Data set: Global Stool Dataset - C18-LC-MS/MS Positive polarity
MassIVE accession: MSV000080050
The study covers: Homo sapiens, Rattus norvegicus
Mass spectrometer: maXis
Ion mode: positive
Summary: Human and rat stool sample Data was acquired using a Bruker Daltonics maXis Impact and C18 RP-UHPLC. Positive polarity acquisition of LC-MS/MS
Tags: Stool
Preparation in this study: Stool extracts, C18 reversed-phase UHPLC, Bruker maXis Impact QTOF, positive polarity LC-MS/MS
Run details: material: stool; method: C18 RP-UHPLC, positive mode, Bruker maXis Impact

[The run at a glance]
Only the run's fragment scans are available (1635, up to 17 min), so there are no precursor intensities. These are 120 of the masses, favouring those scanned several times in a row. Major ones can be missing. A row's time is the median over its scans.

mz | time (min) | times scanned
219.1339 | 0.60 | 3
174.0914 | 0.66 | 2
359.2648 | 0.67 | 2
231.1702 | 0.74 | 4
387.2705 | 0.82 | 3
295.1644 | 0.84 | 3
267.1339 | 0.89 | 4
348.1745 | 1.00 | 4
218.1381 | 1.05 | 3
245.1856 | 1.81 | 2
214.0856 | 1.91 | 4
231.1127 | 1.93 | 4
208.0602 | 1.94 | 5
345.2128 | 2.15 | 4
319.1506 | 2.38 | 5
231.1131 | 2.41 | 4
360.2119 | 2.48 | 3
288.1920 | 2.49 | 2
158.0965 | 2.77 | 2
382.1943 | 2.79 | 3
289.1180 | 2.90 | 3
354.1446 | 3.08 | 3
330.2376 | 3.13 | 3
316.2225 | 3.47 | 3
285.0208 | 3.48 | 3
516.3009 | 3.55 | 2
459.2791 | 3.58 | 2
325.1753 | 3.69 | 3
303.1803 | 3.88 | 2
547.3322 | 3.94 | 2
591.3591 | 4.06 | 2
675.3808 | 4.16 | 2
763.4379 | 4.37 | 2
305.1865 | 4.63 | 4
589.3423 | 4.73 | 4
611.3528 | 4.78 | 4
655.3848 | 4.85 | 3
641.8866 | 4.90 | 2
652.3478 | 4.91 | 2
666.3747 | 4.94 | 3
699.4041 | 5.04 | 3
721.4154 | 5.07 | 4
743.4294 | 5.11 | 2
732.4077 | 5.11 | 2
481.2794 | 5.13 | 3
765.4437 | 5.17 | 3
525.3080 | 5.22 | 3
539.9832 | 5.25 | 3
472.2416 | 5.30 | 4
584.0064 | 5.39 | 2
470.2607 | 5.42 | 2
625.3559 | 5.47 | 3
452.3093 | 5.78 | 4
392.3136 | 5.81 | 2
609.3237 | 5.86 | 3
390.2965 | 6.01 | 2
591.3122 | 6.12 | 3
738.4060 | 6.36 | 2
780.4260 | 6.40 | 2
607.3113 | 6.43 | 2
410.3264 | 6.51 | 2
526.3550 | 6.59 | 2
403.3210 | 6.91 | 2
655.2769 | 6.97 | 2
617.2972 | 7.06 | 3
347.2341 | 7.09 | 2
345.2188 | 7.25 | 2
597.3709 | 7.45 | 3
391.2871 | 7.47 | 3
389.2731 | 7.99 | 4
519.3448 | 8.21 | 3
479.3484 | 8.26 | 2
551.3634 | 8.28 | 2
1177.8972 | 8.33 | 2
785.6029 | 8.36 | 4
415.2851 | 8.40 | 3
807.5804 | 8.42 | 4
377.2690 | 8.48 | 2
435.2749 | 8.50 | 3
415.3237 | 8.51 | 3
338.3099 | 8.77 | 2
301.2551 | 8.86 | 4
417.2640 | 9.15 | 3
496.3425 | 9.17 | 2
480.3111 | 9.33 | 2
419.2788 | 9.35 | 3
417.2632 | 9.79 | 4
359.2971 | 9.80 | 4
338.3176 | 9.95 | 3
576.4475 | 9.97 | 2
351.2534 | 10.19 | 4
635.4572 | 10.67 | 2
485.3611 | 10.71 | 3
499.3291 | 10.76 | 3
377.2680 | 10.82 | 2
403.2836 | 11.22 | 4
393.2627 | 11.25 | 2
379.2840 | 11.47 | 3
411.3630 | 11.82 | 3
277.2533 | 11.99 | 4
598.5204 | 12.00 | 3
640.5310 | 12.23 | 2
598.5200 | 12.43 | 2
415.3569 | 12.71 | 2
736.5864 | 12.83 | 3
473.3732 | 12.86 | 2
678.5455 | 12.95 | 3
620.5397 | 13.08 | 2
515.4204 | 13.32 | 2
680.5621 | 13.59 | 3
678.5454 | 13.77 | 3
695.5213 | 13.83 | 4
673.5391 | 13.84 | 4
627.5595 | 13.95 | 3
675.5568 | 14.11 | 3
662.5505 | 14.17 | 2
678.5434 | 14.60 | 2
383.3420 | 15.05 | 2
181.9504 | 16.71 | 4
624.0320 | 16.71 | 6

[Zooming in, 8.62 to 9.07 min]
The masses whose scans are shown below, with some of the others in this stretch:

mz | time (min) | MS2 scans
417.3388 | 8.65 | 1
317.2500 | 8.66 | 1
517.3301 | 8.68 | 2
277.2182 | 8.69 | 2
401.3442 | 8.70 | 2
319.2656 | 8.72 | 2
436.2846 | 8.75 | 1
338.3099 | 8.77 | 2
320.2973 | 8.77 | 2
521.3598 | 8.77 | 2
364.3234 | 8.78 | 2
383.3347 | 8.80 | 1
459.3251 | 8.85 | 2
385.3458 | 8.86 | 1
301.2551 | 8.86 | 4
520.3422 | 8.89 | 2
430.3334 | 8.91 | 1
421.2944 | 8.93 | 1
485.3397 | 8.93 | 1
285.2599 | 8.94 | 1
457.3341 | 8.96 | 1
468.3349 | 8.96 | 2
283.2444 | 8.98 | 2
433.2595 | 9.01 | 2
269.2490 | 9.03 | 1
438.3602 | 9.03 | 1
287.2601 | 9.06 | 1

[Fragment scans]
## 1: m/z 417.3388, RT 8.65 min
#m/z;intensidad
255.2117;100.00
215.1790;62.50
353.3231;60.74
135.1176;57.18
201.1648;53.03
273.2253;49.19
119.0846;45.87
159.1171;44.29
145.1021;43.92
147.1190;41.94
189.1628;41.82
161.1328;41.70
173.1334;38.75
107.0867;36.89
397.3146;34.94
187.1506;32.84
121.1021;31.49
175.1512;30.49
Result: Ion formula C27H45O3+; adduct and structure open.
Fragment ions: 107.0867: C8H11+ | 119.0846: C9H11+ | 121.1021: C9H13+ | 135.1176: C10H15+ | 145.1021: C11H13+ | 147.1190: C11H15+ | 159.1171: C12H15+ | 161.1328: C12H17+ | 173.1334: C13H17+ | 187.1506: C14H19+ | 189.1628: C14H21+ | 201.1648: C15H21+ | 215.1790: C16H23+ | 255.2117: C19H27+ | 273.2253: C19H29O+ | 353.3231: C26H41+ (loss of CH2O2 + H2O)
Structure candidates for C27H44O3 [M+H]+, most likely first: CC(C=O)CCC1OC2CC3C4CCC5CC(O)CCC5(C)C4CCC3(C)C2C1C (0.06) | CC(C)CC=CC(C(=O)O)C1CCC2C3CCC4CC(O)CCC4(C)C3CCC12C (in silico) (0.04) | something else (0.90)

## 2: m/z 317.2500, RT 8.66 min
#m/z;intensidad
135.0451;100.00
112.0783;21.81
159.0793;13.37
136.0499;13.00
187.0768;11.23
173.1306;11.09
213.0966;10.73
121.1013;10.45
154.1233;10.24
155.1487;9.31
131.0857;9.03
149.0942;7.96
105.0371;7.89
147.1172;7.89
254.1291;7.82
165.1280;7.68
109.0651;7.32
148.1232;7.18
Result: Ion formula probably C21H33O2+.
Fragment ions: 109.0651: C7H9O+ | 121.1013: C9H13+ | 131.0857: C10H11+ | 135.0451: C8H7O2+ | 147.1172: C11H15+ | 159.0793: C11H11O+ | 165.1280: C11H17O+
Structure candidates for C21H32O2 [M+H]+, most likely first: Norboletone, CCC1(O)CCC2C3CCC4=CC(=O)CCC4C3CCC21CC (0.10) | Calusterone, CC1CC2=CC(=O)CCC2(C)C2CCC3(C)C(CCC3(C)O)C12 (0.05) | 5-tetradec-1-enyl-1,3-benzodioxole, CCCCCCCCCCCCC=Cc1ccc2c(c1)OCO2 (0.03) | something else (0.82)

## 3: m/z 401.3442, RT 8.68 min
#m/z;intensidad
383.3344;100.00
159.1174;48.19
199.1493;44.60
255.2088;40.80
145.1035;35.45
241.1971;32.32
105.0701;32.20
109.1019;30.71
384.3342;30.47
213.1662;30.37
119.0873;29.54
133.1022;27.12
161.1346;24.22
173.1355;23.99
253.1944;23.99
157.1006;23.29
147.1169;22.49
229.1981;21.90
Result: Ion formula C27H45O2+; adduct and structure open.
Fragment ions: 105.0701: C8H9+ | 109.1019: C8H13+ | 119.0873: C9H11+ | 133.1022: C10H13+ | 145.1035: C11H13+ | 147.1169: C11H15+ | 157.1006: C12H13+ | 159.1174: C12H15+ | 161.1346: C12H17+ | 199.1493: C15H19+ | 213.1662: C16H21+ | 229.1981: C17H25+ | 241.1971: C18H25+ | 255.2088: C19H27+ | 383.3344: C27H43O+ (loss of H2O)

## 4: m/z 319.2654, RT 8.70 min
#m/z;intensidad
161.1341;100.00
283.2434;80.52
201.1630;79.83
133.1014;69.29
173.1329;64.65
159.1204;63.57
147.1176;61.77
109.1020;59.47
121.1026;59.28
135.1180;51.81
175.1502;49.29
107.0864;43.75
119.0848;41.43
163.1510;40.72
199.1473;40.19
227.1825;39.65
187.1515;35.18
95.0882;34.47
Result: Tentatively 3alpha-hydroxy-5alpha-pregnan-20-one, CC(=O)C1CCC2C3CCC4CC(O)CCC4(C)C3CCC12C or a related isomer (C21H34O2, [M+H]+). Class: Steroids and steroid derivatives.
Fragment ions: 107.0864: C8H11+ | 109.1020: C8H13+ | 119.0848: C9H11+ | 121.1026: C9H13+ | 133.1014: C10H13+ | 135.1180: C10H15+ | 147.1176: C11H15+ | 161.1341: C12H17+ | 173.1329: C13H17+ | 175.1502: C13H19+ | 201.1630: C15H21+ | 283.2434: C21H31+ (loss of 2 H2O)
Structure candidates for C21H34O2 [M+H]+, most likely first: 3alpha-hydroxy-5alpha-pregnan-20-one, CC(=O)C1CCC2C3CCC4CC(O)CCC4(C)C3CCC12C (0.32) | CC(=O)C1CCC2C3CCC4CC(C)(O)CCC4C3CCC12C (0.06) | CC(=O)C1CCC2C3CCC4(C)CC(O)CCC4C3CCC12C (0.04) | CC=C1CCC2C3CCC4CC(O)CCC4(C)C3C(O)CC12C (0.03) | something else (0.55)

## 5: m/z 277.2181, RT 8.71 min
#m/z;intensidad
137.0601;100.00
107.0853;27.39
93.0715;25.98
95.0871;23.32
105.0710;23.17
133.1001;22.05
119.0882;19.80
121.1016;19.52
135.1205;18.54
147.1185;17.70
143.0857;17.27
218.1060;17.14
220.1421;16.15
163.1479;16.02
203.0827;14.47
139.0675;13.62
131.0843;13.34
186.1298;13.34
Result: Ion formula probably C18H29O2+.
Fragment ions: 93.0715: C7H9+ | 95.0871: C7H11+ | 105.0710: C8H9+ | 107.0853: C8H11+ | 121.1016: C9H13+ | 131.0843: C10H11+ | 133.1001: C10H13+ | 137.0601: C8H9O2+ | 143.0857: C11H11+ | 147.1185: C11H15+ | 163.1479: C12H19+
Structure candidates for C18H28O2 [M+H]+, most likely first: Bolandiol, CC12CCC3C4CCC(O)C=C4CCC3C1CCC2O (0.18) | 19-Nor-5-androstenediol, CC12CCC3C4CCC(O)CC4=CCC3C1CCC2O (0.09) | something else (0.73)

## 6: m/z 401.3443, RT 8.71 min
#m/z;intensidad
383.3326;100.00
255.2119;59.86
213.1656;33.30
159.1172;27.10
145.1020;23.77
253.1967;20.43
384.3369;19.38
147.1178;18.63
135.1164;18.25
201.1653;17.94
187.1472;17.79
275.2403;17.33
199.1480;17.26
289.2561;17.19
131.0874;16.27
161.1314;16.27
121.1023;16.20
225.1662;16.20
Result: Ion formula C27H45O2+; adduct and structure open.
Fragment ions: 121.1023: C9H13+ | 131.0874: C10H11+ | 135.1164: C10H15+ | 145.1020: C11H13+ | 147.1178: C11H15+ | 159.1172: C12H15+ | 161.1314: C12H17+ | 187.1472: C14H19+ | 199.1480: C15H19+ | 201.1653: C15H21+ | 213.1656: C16H21+ | 255.2119: C19H27+ | 275.2403: C19H31O+ | 289.2561: C20H33O+ | 383.3326: C27H43O+ (loss of H2O)

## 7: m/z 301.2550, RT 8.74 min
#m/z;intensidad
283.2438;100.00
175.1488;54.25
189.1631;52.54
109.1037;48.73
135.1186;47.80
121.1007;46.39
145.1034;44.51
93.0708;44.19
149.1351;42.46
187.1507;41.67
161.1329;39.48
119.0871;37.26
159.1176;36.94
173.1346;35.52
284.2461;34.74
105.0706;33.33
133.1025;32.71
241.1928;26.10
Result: Ion formula C21H33O+; adduct and structure open.
Fragment ions: 93.0708: C7H9+ | 105.0706: C8H9+ | 119.0871: C9H11+ | 121.1007: C9H13+ | 133.1025: C10H13+ | 135.1186: C10H15+ | 145.1034: C11H13+ | 159.1176: C12H15+ | 161.1329: C12H17+ | 173.1346: C13H17+ | 175.1488: C13H19+ | 187.1507: C14H19+ | 189.1631: C14H21+ | 283.2438: C21H31+ (loss of H2O)

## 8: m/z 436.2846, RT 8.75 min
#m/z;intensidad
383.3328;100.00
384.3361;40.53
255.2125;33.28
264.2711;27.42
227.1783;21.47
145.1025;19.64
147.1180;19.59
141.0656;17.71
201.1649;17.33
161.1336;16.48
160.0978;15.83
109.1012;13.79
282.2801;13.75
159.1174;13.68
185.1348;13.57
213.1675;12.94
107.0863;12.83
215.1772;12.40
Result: Ion formula probably C21H43NO6P+. This scan alone may not settle the call.
Fragment ions: 107.0863: C8H11+ | 109.1012: C8H13+ | 145.1025: C11H13+ | 147.1180: C11H15+ | 159.1174: C12H15+ | 160.0978: C7H14NO3+ | 161.1336: C12H17+ | 185.1348: C14H17+ | 201.1649: C15H21+ | 227.1783: C17H23+ | 255.2125: C19H27+ | 264.2711: C18H34N+ | 282.2801: C18H36NO+

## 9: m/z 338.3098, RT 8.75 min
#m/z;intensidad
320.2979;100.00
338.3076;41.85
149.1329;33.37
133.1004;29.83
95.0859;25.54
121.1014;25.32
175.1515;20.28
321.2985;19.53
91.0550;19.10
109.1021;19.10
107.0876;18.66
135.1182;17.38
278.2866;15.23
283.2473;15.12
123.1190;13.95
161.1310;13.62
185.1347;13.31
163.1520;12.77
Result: Ion formula probably C21H40NO2+.
Fragment ions: 91.0550: C7H7+ | 95.0859: C7H11+ | 107.0876: C8H11+ | 109.1021: C8H13+ | 121.1014: C9H13+ | 123.1190: C9H15+ | 133.1004: C10H13+ | 135.1182: C10H15+ | 149.1329: C11H17+ | 185.1347: C14H17+ | 278.2866: C19H36N+ (loss of C2H4O2) | 320.2979: C21H38NO+ (loss of H2O) | 338.3076: C21H40NO2+ (precursor)

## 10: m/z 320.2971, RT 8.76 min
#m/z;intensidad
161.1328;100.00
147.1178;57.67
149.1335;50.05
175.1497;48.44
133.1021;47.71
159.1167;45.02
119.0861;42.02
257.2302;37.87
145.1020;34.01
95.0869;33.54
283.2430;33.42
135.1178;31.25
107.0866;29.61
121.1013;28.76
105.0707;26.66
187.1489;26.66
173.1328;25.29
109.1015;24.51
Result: Ion formula probably C21H38NO+.
Fragment ions: 95.0869: C7H11+ | 105.0707: C8H9+ | 107.0866: C8H11+ | 109.1015: C8H13+ | 119.0861: C9H11+ | 121.1013: C9H13+ | 133.1021: C10H13+ | 135.1178: C10H15+ | 145.1020: C11H13+ | 147.1178: C11H15+ | 149.1335: C11H17+ | 159.1167: C12H15+ | 161.1328: C12H17+ | 173.1328: C13H17+ | 175.1497: C13H19+ | 257.2302: C19H29+

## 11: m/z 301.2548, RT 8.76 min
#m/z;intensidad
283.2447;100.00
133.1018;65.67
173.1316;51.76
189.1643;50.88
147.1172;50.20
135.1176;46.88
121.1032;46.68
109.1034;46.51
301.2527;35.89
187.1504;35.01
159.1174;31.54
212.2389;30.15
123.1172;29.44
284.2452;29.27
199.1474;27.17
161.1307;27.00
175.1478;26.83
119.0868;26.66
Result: Ion formula C21H33O+; adduct and structure open.
Fragment ions: 109.1034: C8H13+ | 119.0868: C9H11+ | 121.1032: C9H13+ | 123.1172: C9H15+ | 133.1018: C10H13+ | 135.1176: C10H15+ | 147.1172: C11H15+ | 159.1174: C12H15+ | 173.1316: C13H17+ | 175.1478: C13H19+ | 187.1504: C14H19+ | 189.1643: C14H21+ | 199.1474: C15H19+ | 283.2447: C21H31+ (loss of H2O) | 301.2527: C21H33O+ (precursor)

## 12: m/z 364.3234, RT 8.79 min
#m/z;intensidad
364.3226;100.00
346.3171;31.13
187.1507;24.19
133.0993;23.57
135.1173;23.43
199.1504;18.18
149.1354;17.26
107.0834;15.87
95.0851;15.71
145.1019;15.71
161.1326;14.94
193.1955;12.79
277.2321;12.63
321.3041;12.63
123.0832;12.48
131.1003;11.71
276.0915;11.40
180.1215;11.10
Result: Ion formula probably C23H42NO2+.

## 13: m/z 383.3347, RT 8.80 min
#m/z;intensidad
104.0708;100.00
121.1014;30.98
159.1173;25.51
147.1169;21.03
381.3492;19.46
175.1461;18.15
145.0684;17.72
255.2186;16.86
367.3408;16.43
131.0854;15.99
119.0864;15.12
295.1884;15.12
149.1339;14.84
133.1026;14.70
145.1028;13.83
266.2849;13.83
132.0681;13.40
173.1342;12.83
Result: Small ions: 149.1339 C11H17+, 104.0708 C4H10NO2+.

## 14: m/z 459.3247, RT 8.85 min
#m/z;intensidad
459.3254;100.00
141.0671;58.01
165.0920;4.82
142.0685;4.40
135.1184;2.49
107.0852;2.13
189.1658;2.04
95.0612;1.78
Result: Ion formula probably C27H43N2O4+. This scan alone may not settle the call.
Fragment ions: 135.1184: C10H15+ | 141.0671: C6H9N2O2+ | 165.0920: C10H13O2+ | 459.3254: C27H43N2O4+ (precursor)

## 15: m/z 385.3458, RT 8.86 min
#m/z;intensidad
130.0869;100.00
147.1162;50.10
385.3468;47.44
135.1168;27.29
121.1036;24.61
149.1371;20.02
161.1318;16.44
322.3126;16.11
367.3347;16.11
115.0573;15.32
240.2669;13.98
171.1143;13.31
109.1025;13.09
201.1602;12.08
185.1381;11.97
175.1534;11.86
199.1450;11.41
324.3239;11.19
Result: Ion formula probably C27H45O+. Much of the strong signal is not assigned to this ion.

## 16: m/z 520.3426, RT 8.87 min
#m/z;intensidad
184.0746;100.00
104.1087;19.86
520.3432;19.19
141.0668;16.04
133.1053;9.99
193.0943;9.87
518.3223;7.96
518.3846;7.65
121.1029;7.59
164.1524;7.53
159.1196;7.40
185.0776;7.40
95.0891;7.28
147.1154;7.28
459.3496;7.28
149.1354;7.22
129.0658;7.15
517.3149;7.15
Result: Fragments are those of a lysophosphatidylcholine. Mass fits LPC 18:2, C26H50NO7P, as [M+H]+. Double-bond position and branching are not determined.
Fragment ions: 104.1087: C5H14NO+ | 121.1029: C9H13+ | 141.0668: C4H14O3P+ | 520.3432: C26H51NO7P+ (precursor)

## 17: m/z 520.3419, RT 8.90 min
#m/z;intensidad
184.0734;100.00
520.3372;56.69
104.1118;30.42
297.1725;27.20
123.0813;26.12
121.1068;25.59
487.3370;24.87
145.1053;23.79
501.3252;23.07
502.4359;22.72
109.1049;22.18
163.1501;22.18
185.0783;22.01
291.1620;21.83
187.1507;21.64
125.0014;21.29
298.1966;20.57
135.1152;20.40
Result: Ion formula probably C26H51NO7P+.
Fragment ions: 123.0813: C8H11O+ | 125.0014: C2H6O4P+ | 163.1501: C12H19+ | 184.0734: C5H15NO4P+ | 187.1507: C14H19+ | 520.3372: C26H51NO7P+ (precursor)

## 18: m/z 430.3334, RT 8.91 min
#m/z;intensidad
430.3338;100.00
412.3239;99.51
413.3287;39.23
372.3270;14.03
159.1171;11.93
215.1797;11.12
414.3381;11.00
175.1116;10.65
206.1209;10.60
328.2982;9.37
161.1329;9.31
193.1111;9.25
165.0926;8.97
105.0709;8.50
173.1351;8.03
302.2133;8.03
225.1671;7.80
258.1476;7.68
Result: Ion formula C27H44NO3+; adduct and structure open.
Fragment ions: 105.0709: C8H9+ | 159.1171: C12H15+ | 161.1329: C12H17+ | 165.0926: C10H13O2+ | 173.1351: C13H17+ | 175.1116: C12H15O+ | 215.1797: C16H23+ | 225.1671: C17H21+ | 258.1476: C16H20NO2+ | 302.2133: C19H28NO2+ | 372.3270: C25H42NO+ (loss of C2H2O2) | 412.3239: C27H42NO2+ (loss of H2O) | 430.3338: C27H44NO3+ (precursor)

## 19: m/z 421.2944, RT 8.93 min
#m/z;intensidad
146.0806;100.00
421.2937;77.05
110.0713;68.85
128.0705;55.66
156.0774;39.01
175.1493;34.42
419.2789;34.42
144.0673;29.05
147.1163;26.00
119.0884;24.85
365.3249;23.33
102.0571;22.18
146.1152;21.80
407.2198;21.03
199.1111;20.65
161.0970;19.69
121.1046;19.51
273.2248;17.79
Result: Small ions: 146.0806 C6H12NO3+, 102.0571 C4H8NO2+.

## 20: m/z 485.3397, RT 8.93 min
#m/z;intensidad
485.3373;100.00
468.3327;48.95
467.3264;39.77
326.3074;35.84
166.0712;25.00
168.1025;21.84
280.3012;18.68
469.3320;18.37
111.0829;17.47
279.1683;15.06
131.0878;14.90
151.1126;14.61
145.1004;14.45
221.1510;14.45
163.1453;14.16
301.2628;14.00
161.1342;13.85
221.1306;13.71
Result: Ion formula probably C29H45N2O4+. This scan alone may not settle the call.
Fragment ions: 131.0878: C10H11+ | 145.1004: C11H13+ | 151.1126: C10H15O+ | 161.1342: C12H17+ | 163.1453: C7H19N2O2+ | 168.1025: C9H14NO2+ | 221.1306: C12H17N2O2+ | 221.1510: C9H21N2O4+ | 279.1683: C15H23N2O3+ | 280.3012: C19H38N+ | 326.3074: C20H40NO2+ | 467.3264: C29H43N2O3+ (loss of H2O) | 485.3373: C29H45N2O4+ (precursor)

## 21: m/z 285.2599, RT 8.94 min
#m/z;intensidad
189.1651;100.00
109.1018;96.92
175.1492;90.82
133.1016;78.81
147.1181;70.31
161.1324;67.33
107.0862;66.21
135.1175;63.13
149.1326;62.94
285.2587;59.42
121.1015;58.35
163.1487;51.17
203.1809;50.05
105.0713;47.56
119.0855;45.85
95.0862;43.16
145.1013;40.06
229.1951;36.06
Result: Ion formula C21H33+; adduct and structure open.
Fragment ions: 95.0862: C7H11+ | 105.0713: C8H9+ | 107.0862: C8H11+ | 109.1018: C8H13+ | 119.0855: C9H11+ | 121.1015: C9H13+ | 133.1016: C10H13+ | 135.1175: C10H15+ | 145.1013: C11H13+ | 147.1181: C11H15+ | 149.1326: C11H17+ | 161.1324: C12H17+ | 163.1487: C12H19+ | 175.1492: C13H19+ | 189.1651: C14H21+ (loss of C7H12) | 203.1809: C15H23+ (loss of C6H10) | 229.1951: C17H25+ (loss of C4H8) | 285.2587: C21H33+ (precursor)

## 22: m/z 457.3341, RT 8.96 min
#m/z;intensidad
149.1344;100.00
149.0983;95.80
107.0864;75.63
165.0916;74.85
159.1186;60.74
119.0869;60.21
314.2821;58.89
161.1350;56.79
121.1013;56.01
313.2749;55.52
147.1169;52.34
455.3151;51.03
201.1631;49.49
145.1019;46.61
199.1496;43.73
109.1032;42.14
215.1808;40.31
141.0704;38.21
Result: Ion formula probably C29H45O4+.
Fragment ions: 107.0864: C8H11+ | 109.1032: C8H13+ | 119.0869: C9H11+ | 121.1013: C9H13+ | 141.0704: C11H9+ | 145.1019: C11H13+ | 147.1169: C11H15+ | 149.0983: C10H13O+ | 149.1344: C11H17+ | 159.1186: C12H15+ | 165.0916: C10H13O2+ | 199.1496: C15H19+ | 201.1631: C15H21+ | 215.1808: C16H23+ | 313.2749: C19H37O3+

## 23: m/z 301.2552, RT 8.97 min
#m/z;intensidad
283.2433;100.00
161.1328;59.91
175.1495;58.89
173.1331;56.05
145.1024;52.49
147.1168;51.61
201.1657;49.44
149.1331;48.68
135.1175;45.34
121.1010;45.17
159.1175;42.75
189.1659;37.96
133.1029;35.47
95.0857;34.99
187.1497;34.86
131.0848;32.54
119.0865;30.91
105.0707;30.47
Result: Ion formula C21H33O+; adduct and structure open.
Fragment ions: 95.0857: C7H11+ | 105.0707: C8H9+ | 119.0865: C9H11+ | 121.1010: C9H13+ | 131.0848: C10H11+ | 133.1029: C10H13+ | 135.1175: C10H15+ | 145.1024: C11H13+ | 147.1168: C11H15+ | 149.1331: C11H17+ | 159.1175: C12H15+ | 161.1328: C12H17+ | 173.1331: C13H17+ | 175.1495: C13H19+ | 187.1497: C14H19+ | 189.1659: C14H21+ | 201.1657: C15H21+ | 283.2433: C21H31+ (loss of H2O)

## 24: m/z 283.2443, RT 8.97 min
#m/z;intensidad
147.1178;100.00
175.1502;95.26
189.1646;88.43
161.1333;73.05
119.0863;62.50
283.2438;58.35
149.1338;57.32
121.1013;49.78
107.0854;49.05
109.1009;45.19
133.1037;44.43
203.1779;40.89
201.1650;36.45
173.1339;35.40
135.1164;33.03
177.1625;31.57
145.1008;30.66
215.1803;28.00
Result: Ion formula probably C21H31+. This ion alone may not settle the call.
Fragment ions: 107.0854: C8H11+ | 109.1009: C8H13+ | 119.0863: C9H11+ | 121.1013: C9H13+ | 135.1164: C10H15+ | 145.1008: C11H13+ | 147.1178: C11H15+ | 149.1338: C11H17+ | 161.1333: C12H17+ | 173.1339: C13H17+ | 175.1502: C13H19+ | 177.1625: C13H21+ | 189.1646: C14H21+ (loss of C7H10) | 201.1650: C15H21+ (loss of C6H10) | 203.1779: C15H23+ (loss of C6H8) | 215.1803: C16H23+ (loss of C5H8) | 283.2438: C21H31+ (precursor)

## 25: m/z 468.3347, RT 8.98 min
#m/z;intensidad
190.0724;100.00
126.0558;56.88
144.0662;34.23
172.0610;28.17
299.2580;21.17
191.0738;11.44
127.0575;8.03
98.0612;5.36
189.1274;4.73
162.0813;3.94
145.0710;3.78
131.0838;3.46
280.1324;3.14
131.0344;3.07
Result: Ion formula C26H46NO6+; adduct and structure open. This scan alone may not settle the call.
Fragment ions: 98.0612: C5H8NO+ | 126.0558: C6H8NO2+ | 144.0662: C6H10NO3+ | 172.0610: C7H10NO4+ | 189.1274: C13H17O+ | 190.0724: C7H12NO5+ | 299.2580: C18H35O3+

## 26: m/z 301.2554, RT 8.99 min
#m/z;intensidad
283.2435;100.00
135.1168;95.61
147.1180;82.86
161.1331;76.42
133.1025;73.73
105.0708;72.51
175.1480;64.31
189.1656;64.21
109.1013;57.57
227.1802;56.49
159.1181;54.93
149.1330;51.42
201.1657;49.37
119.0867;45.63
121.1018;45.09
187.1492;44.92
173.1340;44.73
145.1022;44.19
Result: Ion formula C21H33O+; adduct and structure open. Class: Steroids and steroid derivatives.
Fragment ions: 105.0708: C8H9+ | 109.1013: C8H13+ | 119.0867: C9H11+ | 121.1018: C9H13+ | 133.1025: C10H13+ | 135.1168: C10H15+ | 145.1022: C11H13+ | 147.1180: C11H15+ | 149.1330: C11H17+ | 159.1181: C12H15+ | 161.1331: C12H17+ | 173.1340: C13H17+ | 175.1480: C13H19+ | 187.1492: C14H19+ | 189.1656: C14H21+ | 201.1657: C15H21+ | 227.1802: C17H23+ (loss of C4H10O) | 283.2435: C21H31+ (loss of H2O)

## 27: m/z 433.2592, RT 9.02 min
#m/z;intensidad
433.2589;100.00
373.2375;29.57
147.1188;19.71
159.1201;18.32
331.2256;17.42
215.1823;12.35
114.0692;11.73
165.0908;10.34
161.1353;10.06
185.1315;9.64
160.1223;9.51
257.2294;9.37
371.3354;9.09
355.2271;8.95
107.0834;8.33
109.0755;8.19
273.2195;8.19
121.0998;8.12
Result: Precursor loses C2H4O2 to 373.2375, C6H8O6 to 257.2294.

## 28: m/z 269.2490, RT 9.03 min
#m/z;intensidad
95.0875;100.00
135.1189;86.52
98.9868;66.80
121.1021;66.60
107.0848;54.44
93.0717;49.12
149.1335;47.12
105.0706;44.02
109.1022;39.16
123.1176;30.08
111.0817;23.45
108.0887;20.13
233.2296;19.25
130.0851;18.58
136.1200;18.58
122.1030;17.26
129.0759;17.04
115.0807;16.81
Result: Ion formula C17H33O2+; adduct and structure open.
Fragment ions: 93.0717: C7H9+ | 95.0875: C7H11+ | 105.0706: C8H9+ | 107.0848: C8H11+ | 109.1022: C8H13+ | 111.0817: C7H11O+ | 121.1021: C9H13+ | 123.1176: C9H15+ | 135.1189: C10H15+ | 233.2296: C17H29+ (loss of 2 H2O)

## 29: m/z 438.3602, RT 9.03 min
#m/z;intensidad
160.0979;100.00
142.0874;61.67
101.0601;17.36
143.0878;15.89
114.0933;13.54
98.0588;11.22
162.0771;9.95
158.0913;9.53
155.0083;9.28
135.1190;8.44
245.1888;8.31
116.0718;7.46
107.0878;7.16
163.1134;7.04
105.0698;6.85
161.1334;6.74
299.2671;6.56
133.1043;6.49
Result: Ion formula probably C26H48NO4+. This scan alone may not settle the call.
Fragment ions: 98.0588: C5H8NO+ | 101.0601: C5H9O2+ | 105.0698: C8H9+ | 107.0878: C8H11+ | 114.0933: C6H12NO+ | 116.0718: C5H10NO2+ | 135.1190: C10H15+ | 142.0874: C7H12NO2+ | 160.0979: C7H14NO3+ | 161.1334: C12H17+ | 162.0771: C6H12NO4+ | 163.1134: C11H15O+
Structure candidates for C26H44O4 [M+NH4]+, most likely first: Obeticholic acid, CCC1C(O)C2C3CCC(C(C)CCC(=O)O)C3(C)CCC2C2(C)CCC(O)CC12 (0.16) | CCOC(=O)CCC(C)C1CCC2C3CCC4CC(O)CCC4(C)C3CC(O)C12C (0.07) | CCC1(O)CC2CC(O)CCC2(C)C2CCC3(C)C(C(C)CCC(=O)O)CCC3C21 (0.03) | CCC1C(O)C2C3CCC(C(C)CCC(=O)O)C3C(C)CC2C2(C)CCC(O)CC12 (0.03) | something else (0.71)

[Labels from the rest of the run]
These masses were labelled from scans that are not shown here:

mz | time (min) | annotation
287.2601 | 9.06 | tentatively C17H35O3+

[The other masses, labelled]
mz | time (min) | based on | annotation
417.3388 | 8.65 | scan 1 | C27H45O3+
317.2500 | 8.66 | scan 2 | tentatively C21H33O2+
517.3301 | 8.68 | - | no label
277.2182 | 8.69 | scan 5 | tentatively C18H29O2+
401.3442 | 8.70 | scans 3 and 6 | C27H45O2+
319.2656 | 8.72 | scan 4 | tentatively 3alpha-hydroxy-5alpha-pregnan-20-one or an isomer, C21H34O2 [M+H]+
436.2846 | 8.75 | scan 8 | tentatively C21H43NO6P+
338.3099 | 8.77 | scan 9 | tentatively C21H40NO2+
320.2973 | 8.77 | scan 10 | tentatively C21H38NO+
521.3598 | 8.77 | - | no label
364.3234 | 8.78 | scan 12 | tentatively C23H42NO2+
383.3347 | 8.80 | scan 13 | no label
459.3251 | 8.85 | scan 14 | tentatively C27H43N2O4+
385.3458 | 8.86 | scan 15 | tentatively C27H45O+ (the spectrum may be mixed)
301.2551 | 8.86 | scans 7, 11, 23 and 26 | C21H33O+
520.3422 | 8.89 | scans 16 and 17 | LPC 18:2, C26H50NO7P [M+H]+
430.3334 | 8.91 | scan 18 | C27H44NO3+
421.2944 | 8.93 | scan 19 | no label
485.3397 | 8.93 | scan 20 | tentatively C29H45N2O4+
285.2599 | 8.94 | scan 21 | C21H33+
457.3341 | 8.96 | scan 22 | tentatively C29H45O4+
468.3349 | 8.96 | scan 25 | probably C26H46NO6+
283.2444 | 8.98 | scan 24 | tentatively C21H31+
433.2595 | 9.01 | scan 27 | no label
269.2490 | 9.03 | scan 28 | C17H33O2+
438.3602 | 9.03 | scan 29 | tentatively C26H48NO4+